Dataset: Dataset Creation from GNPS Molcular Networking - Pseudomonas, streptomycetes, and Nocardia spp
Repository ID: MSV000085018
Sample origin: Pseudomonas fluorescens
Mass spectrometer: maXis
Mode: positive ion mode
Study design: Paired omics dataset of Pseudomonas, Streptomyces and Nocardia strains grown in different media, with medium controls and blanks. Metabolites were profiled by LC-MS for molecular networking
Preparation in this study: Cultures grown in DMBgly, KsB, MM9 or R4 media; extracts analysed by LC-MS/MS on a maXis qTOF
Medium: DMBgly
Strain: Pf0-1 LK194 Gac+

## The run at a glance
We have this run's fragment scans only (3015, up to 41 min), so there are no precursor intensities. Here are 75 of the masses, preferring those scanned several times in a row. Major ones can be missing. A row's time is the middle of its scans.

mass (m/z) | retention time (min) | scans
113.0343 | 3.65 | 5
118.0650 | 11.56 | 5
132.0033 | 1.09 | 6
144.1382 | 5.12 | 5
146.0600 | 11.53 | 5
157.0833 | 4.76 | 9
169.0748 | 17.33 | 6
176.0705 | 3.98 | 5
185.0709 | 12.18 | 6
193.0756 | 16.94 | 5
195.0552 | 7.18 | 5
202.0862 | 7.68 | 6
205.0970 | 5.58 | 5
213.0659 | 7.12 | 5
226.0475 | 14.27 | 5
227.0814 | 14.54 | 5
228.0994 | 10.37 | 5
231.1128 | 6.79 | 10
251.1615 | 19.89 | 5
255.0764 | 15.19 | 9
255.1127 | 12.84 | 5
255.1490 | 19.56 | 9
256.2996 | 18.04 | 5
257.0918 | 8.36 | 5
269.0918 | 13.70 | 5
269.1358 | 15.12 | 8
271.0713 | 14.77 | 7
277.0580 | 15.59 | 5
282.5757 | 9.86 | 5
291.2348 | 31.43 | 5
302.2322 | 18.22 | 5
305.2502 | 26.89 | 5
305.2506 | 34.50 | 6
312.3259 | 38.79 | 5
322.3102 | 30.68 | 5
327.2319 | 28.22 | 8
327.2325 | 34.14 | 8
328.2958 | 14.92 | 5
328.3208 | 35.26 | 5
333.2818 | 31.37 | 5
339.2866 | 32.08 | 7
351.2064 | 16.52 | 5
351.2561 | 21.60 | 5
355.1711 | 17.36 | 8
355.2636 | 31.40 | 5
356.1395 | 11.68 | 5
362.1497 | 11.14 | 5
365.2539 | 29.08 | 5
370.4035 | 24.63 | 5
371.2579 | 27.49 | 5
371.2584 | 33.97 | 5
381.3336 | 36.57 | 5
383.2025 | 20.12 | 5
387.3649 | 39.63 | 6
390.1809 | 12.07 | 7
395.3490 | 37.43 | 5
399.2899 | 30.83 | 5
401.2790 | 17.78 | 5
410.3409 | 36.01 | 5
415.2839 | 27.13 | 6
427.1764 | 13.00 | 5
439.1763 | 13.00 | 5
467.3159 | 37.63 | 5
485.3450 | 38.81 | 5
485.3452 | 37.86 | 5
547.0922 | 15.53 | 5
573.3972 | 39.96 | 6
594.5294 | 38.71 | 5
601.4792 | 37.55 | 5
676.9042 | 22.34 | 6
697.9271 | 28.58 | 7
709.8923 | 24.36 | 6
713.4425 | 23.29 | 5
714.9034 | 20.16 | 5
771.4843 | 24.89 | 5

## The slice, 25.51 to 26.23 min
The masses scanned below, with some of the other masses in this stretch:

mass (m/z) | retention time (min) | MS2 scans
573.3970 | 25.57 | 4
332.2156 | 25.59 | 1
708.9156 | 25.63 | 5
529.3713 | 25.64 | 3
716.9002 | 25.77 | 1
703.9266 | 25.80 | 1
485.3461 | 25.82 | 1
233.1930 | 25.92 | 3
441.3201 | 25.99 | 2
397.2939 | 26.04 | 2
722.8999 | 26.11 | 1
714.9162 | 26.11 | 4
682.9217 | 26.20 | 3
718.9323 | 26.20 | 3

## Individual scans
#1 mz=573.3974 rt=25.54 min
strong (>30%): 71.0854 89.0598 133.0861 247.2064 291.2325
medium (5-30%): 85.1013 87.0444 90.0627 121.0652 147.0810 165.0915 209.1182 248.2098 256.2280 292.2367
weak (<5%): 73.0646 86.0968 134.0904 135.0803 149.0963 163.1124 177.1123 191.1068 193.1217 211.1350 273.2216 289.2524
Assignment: Assigned product ions: 291.2325 C19H31O2+, 247.2064 C17H27O+, 121.0652 C8H9O+, 87.0444 C4H7O2+, 85.1013 C6H13+, 71.0854 C5H11+. [M+H]+ of C31H56O9; a weak lead is CCCCCCCCCc1ccc(OCCOCCOCCOCCOCCOCCOCCOCCO)cc1 or something close to it. Confidence 0.52. Likely class: Phenol ethers.
Structure candidates for C31H56O9 [M+H]+, most likely first: CCCCCCCCCc1ccc(OCCOCCOCCOCCOCCOCCOCCOCCO)cc1, p=25% | CCCCCCC(C)(C)c1ccc(OCCOCCOCCOCCOCCOCCOCCOCCO)cc1, p=6% | CCC(C)CCC(CC)c1ccc(OCCOCCOCCOCCOCCOCCOCCOCCO)cc1, p=3% | other, p=66%

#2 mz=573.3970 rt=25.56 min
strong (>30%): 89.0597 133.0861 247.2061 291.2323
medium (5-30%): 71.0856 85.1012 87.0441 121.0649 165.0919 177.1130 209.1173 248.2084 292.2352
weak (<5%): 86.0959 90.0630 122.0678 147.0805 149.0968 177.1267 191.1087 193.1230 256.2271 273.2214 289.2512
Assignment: Fragments: 291.2323 C19H31O2+, 247.2061 C17H27O+, 121.0649 C8H9O+, 87.0441 C4H7O2+, 85.1012 C6H13+, 71.0856 C5H11+. [M+H]+ of C31H56O9; a weak lead is CCCCCCCCCc1ccc(OCCOCCOCCOCCOCCOCCOCCOCCO)cc1 or something close to it. Confidence 0.52.
Structure candidates for C31H56O9 [M+H]+, most likely first: CCCCCCCCCc1ccc(OCCOCCOCCOCCOCCOCCOCCOCCO)cc1, p=25% | CCCCCCC(C)(C)c1ccc(OCCOCCOCCOCCOCCOCCOCCOCCO)cc1, p=6% | CCC(C)CCC(CC)c1ccc(OCCOCCOCCOCCOCCOCCOCCOCCO)cc1, p=3% | other, p=66%

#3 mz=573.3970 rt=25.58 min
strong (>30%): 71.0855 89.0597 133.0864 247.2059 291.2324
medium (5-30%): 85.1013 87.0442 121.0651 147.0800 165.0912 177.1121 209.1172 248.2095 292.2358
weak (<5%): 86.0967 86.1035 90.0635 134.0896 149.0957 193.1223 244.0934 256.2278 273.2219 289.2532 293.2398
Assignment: Peaks explained: 291.2324 C19H31O2+, 247.2059 C17H27O+, 71.0855 C5H11+. [M+H]+ of C31H56O9; a weak lead is CCCCCCCCCc1ccc(OCCOCCOCCOCCOCCOCCOCCOCCO)cc1 or something close to it. Confidence 0.52.
Structure candidates for C31H56O9 [M+H]+, most likely first: CCCCCCCCCc1ccc(OCCOCCOCCOCCOCCOCCOCCOCCO)cc1, p=36% | CCCCCCC(C)(C)c1ccc(OCCOCCOCCOCCOCCOCCOCCOCCO)cc1, p=4% | CCCCC(CCCC)c1ccc(OCCOCCOCCOCCOCCOCCOCCOCCO)cc1, p=3% | other, p=57%

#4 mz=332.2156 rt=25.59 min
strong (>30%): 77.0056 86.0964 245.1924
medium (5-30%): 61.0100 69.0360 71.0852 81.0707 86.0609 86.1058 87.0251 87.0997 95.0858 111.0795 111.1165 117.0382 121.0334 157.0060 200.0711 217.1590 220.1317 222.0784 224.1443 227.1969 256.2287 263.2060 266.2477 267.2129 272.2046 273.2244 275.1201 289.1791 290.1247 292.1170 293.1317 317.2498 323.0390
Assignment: By mass alone: 111.1165 C8H15+, 95.0858 C7H11+, 86.0964 C5H12N+, 81.0707 C6H9+, 71.0852 C5H11+. Often a marker: 86.0964 (leucine or isoleucine immonium); isomers are possible.

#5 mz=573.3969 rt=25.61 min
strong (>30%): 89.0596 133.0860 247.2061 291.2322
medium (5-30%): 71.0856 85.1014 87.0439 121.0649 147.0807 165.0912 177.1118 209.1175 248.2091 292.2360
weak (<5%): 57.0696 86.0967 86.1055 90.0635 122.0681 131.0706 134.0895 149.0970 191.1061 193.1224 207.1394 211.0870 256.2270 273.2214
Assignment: Peaks explained: 291.2322 C19H31O2+, 247.2061 C17H27O+, 165.0912 C10H13O2+, 121.0649 C8H9O+, 85.1014 C6H13+, 71.0856 C5H11+. [M+H]+ of C31H56O9; a weak lead is CCCCCCCCCc1ccc(OCCOCCOCCOCCOCCOCCOCCOCCO)cc1 or something close to it. Confidence 0.52. Likely class: Phenol ethers.
Structure candidates for C31H56O9 [M+H]+, most likely first: CCCCCCCCCc1ccc(OCCOCCOCCOCCOCCOCCOCCOCCO)cc1, p=25% | CCCCCCC(C)(C)c1ccc(OCCOCCOCCOCCOCCOCCOCCOCCO)cc1, p=6% | CCC(C)CCC(CC)c1ccc(OCCOCCOCCOCCOCCOCCOCCOCCO)cc1, p=3% | other, p=66%

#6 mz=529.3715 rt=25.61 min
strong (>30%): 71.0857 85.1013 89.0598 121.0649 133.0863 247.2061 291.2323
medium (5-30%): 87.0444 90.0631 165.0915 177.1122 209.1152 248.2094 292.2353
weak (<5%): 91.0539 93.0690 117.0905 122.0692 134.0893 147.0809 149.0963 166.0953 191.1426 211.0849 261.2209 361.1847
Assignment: Fragments: 291.2323 C19H31O2+, 247.2061 C17H27O+, 71.0857 C5H11+. Likely formula C29H52O8 ([M+H]+, ion C29H53O8+). Confidence 0.96.
Structure candidates for C29H52O8 [M+H]+, most likely first: CCCCCCCCCc1ccc(OCCOCCOCCOCCOCCOCCOCCO)cc1, p=22% | CCCCCCC(C)(C)c1ccc(OCCOCCOCCOCCOCCOCCOCCO)cc1, p=15% | other, p=63%

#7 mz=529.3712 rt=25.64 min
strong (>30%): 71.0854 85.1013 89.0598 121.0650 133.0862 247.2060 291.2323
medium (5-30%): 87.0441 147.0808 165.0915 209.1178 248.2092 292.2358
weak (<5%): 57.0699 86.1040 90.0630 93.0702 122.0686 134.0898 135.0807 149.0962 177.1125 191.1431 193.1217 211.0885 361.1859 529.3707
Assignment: Fragment formulas: 291.2323 C19H31O2+, 247.2060 C17H27O+, 71.0854 C5H11+. Likely formula C29H52O8 ([M+H]+, ion C29H53O8+). Confidence 0.96.
Structure candidates for C29H52O8 [M+H]+, most likely first: CCCCCCCCCc1ccc(OCCOCCOCCOCCOCCOCCOCCO)cc1, p=22% | CCCCCCC(C)(C)c1ccc(OCCOCCOCCOCCOCCOCCOCCO)cc1, p=15% | other, p=63%

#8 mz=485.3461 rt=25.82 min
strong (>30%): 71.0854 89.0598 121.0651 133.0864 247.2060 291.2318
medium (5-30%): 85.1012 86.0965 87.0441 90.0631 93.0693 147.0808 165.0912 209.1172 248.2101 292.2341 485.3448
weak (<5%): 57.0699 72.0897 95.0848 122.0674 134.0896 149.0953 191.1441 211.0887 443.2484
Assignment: By mass alone: 133.0864 C6H13O3+, 121.0651 C8H9O+, 89.0598 C4H9O2+, 85.1012 C6H13+, 71.0854 C5H11+. Often a marker: 133.0864 (polyethylene glycol unit), 89.0598 (polyethylene glycol unit); isomers are possible.

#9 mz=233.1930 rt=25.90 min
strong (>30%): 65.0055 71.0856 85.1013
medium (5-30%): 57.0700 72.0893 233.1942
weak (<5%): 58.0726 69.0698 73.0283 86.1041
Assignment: Fragment formulas: 85.1013 C6H13+, 71.0856 C5H11+. Likely formula C13H28OS ([M+H]+, ion C13H29OS+). Confidence 0.95.
Structure candidates for C13H28OS [M+H]+, most likely first: 1-methylsulfinyldodecane, CCCCCCCCCCCCS(C)=O, p=47% | other, p=53%

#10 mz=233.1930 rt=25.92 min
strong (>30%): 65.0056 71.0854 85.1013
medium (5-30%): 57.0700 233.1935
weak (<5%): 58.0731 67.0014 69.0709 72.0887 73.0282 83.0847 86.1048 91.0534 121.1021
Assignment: Fragment formulas: 85.1013 C6H13+, 71.0854 C5H11+, 65.0056 CH5OS+, 57.0700 C4H9+. Likely formula C13H28OS ([M+H]+, ion C13H29OS+). Confidence 0.95.
Structure candidates for C13H28OS [M+H]+, most likely first: 1-methylsulfinyldodecane, CCCCCCCCCCCCS(C)=O, p=47% | other, p=53%

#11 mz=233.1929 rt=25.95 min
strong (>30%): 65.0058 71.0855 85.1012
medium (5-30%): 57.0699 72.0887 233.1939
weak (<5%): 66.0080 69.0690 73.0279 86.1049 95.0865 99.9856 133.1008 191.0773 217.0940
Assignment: Assigned ions: 85.1012 C6H13+, 71.0855 C5H11+, 65.0058 CH5OS+, 57.0699 C4H9+. Likely formula C13H28OS ([M+H]+, ion C13H29OS+). Confidence 0.94.
Structure candidates for C13H28OS [M+H]+, most likely first: 1-methylsulfinyldodecane, CCCCCCCCCCCCS(C)=O, p=47% | other, p=53%

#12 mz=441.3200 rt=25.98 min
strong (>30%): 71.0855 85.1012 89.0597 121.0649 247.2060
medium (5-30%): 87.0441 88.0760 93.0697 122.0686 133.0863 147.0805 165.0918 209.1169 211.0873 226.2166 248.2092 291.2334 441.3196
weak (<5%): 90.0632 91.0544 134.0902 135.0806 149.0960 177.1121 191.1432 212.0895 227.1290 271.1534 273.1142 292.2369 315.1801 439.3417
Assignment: [M+H]+ of C25H44O6; a weak lead is CCCCCCCCCc1ccc(OCCOCCOCCOCCOCCO)cc1 or something close to it. This scan alone may not settle the call. Confidence 0.52.
Structure candidates for C25H44O6 [M+H]+, most likely first: CCCCCCCCCc1ccc(OCCOCCOCCOCCOCCO)cc1, p=25% | CCCCCCC(C)(C)c1ccc(OCCOCCOCCOCCOCCO)cc1, p=12% | other, p=63%

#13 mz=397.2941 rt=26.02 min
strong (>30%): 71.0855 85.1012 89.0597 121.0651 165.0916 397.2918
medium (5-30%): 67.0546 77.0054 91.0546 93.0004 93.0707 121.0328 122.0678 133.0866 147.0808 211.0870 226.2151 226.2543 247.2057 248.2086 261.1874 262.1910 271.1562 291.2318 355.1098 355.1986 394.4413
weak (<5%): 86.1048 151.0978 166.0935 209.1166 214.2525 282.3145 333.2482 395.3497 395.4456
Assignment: Likely formula C23H40O5 ([M+H]+, ion C23H41O5+). Confidence 0.96.
Structure candidates for C23H40O5 [M+H]+, most likely first: nonoxynol 4, CCCCCCCCCc1ccc(OCCOCCOCCOCCO)cc1, p=49% | CCCCCCC(C)(C)c1ccc(OCCOCCOCCOCCO)cc1, p=5% | other, p=46%

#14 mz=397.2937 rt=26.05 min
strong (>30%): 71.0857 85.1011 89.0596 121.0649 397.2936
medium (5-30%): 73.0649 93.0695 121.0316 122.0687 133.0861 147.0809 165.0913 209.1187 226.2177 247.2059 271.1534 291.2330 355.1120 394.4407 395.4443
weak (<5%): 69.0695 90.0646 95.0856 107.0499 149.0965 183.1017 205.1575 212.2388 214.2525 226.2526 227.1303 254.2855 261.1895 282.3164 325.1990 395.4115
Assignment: Peaks explained: 247.2059 C17H27O+, 121.0649 C8H9O+, 85.1011 C6H13+, 71.0857 C5H11+. Likely formula C23H40O5 ([M+H]+, ion C23H41O5+). Confidence 0.96.
Structure candidates for C23H40O5 [M+H]+, most likely first: nonoxynol 4, CCCCCCCCCc1ccc(OCCOCCOCCOCCO)cc1, p=49% | CCCCCCC(C)(C)c1ccc(OCCOCCOCCOCCO)cc1, p=5% | other, p=46%

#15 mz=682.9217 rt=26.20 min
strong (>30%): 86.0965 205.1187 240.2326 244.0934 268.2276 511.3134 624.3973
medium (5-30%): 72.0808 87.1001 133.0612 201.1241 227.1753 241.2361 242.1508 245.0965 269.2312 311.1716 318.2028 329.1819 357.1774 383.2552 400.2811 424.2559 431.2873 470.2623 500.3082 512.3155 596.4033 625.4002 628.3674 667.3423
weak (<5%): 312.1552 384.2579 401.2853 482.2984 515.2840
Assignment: By mass alone: 86.0965 C5H12N+, 72.0808 C4H10N+. Often a marker: 86.0965 (leucine or isoleucine immonium); isomers are possible.

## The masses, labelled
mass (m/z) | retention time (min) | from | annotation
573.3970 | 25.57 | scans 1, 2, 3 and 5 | tentatively CCCCCCCCCc1ccc(OCCOCCOCCOCCOCCOCCOCCOCCO)cc1 or an isomer, C31H56O9 [M+H]+, usually a lab contaminant
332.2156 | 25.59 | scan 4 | unknown
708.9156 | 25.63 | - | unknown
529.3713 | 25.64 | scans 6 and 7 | probably C29H52O8 [M+H]+, in a PEG-type series, so probably a contaminant
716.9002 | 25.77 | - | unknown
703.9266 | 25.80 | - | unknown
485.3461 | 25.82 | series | probably a PEG-type polymer or detergent, one of a series 44.026 Da apart in neutral mass
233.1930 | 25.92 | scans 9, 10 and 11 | probably C13H28OS [M+H]+
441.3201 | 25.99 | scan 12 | tentatively CCCCCCCCCc1ccc(OCCOCCOCCOCCOCCO)cc1 or an isomer, C25H44O6 [M+H]+, usually a lab contaminant
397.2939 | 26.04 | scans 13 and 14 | probably C23H40O5 [M+H]+, in a PEG-type series, so probably a contaminant
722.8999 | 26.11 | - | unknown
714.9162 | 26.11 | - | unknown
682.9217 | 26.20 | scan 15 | unknown
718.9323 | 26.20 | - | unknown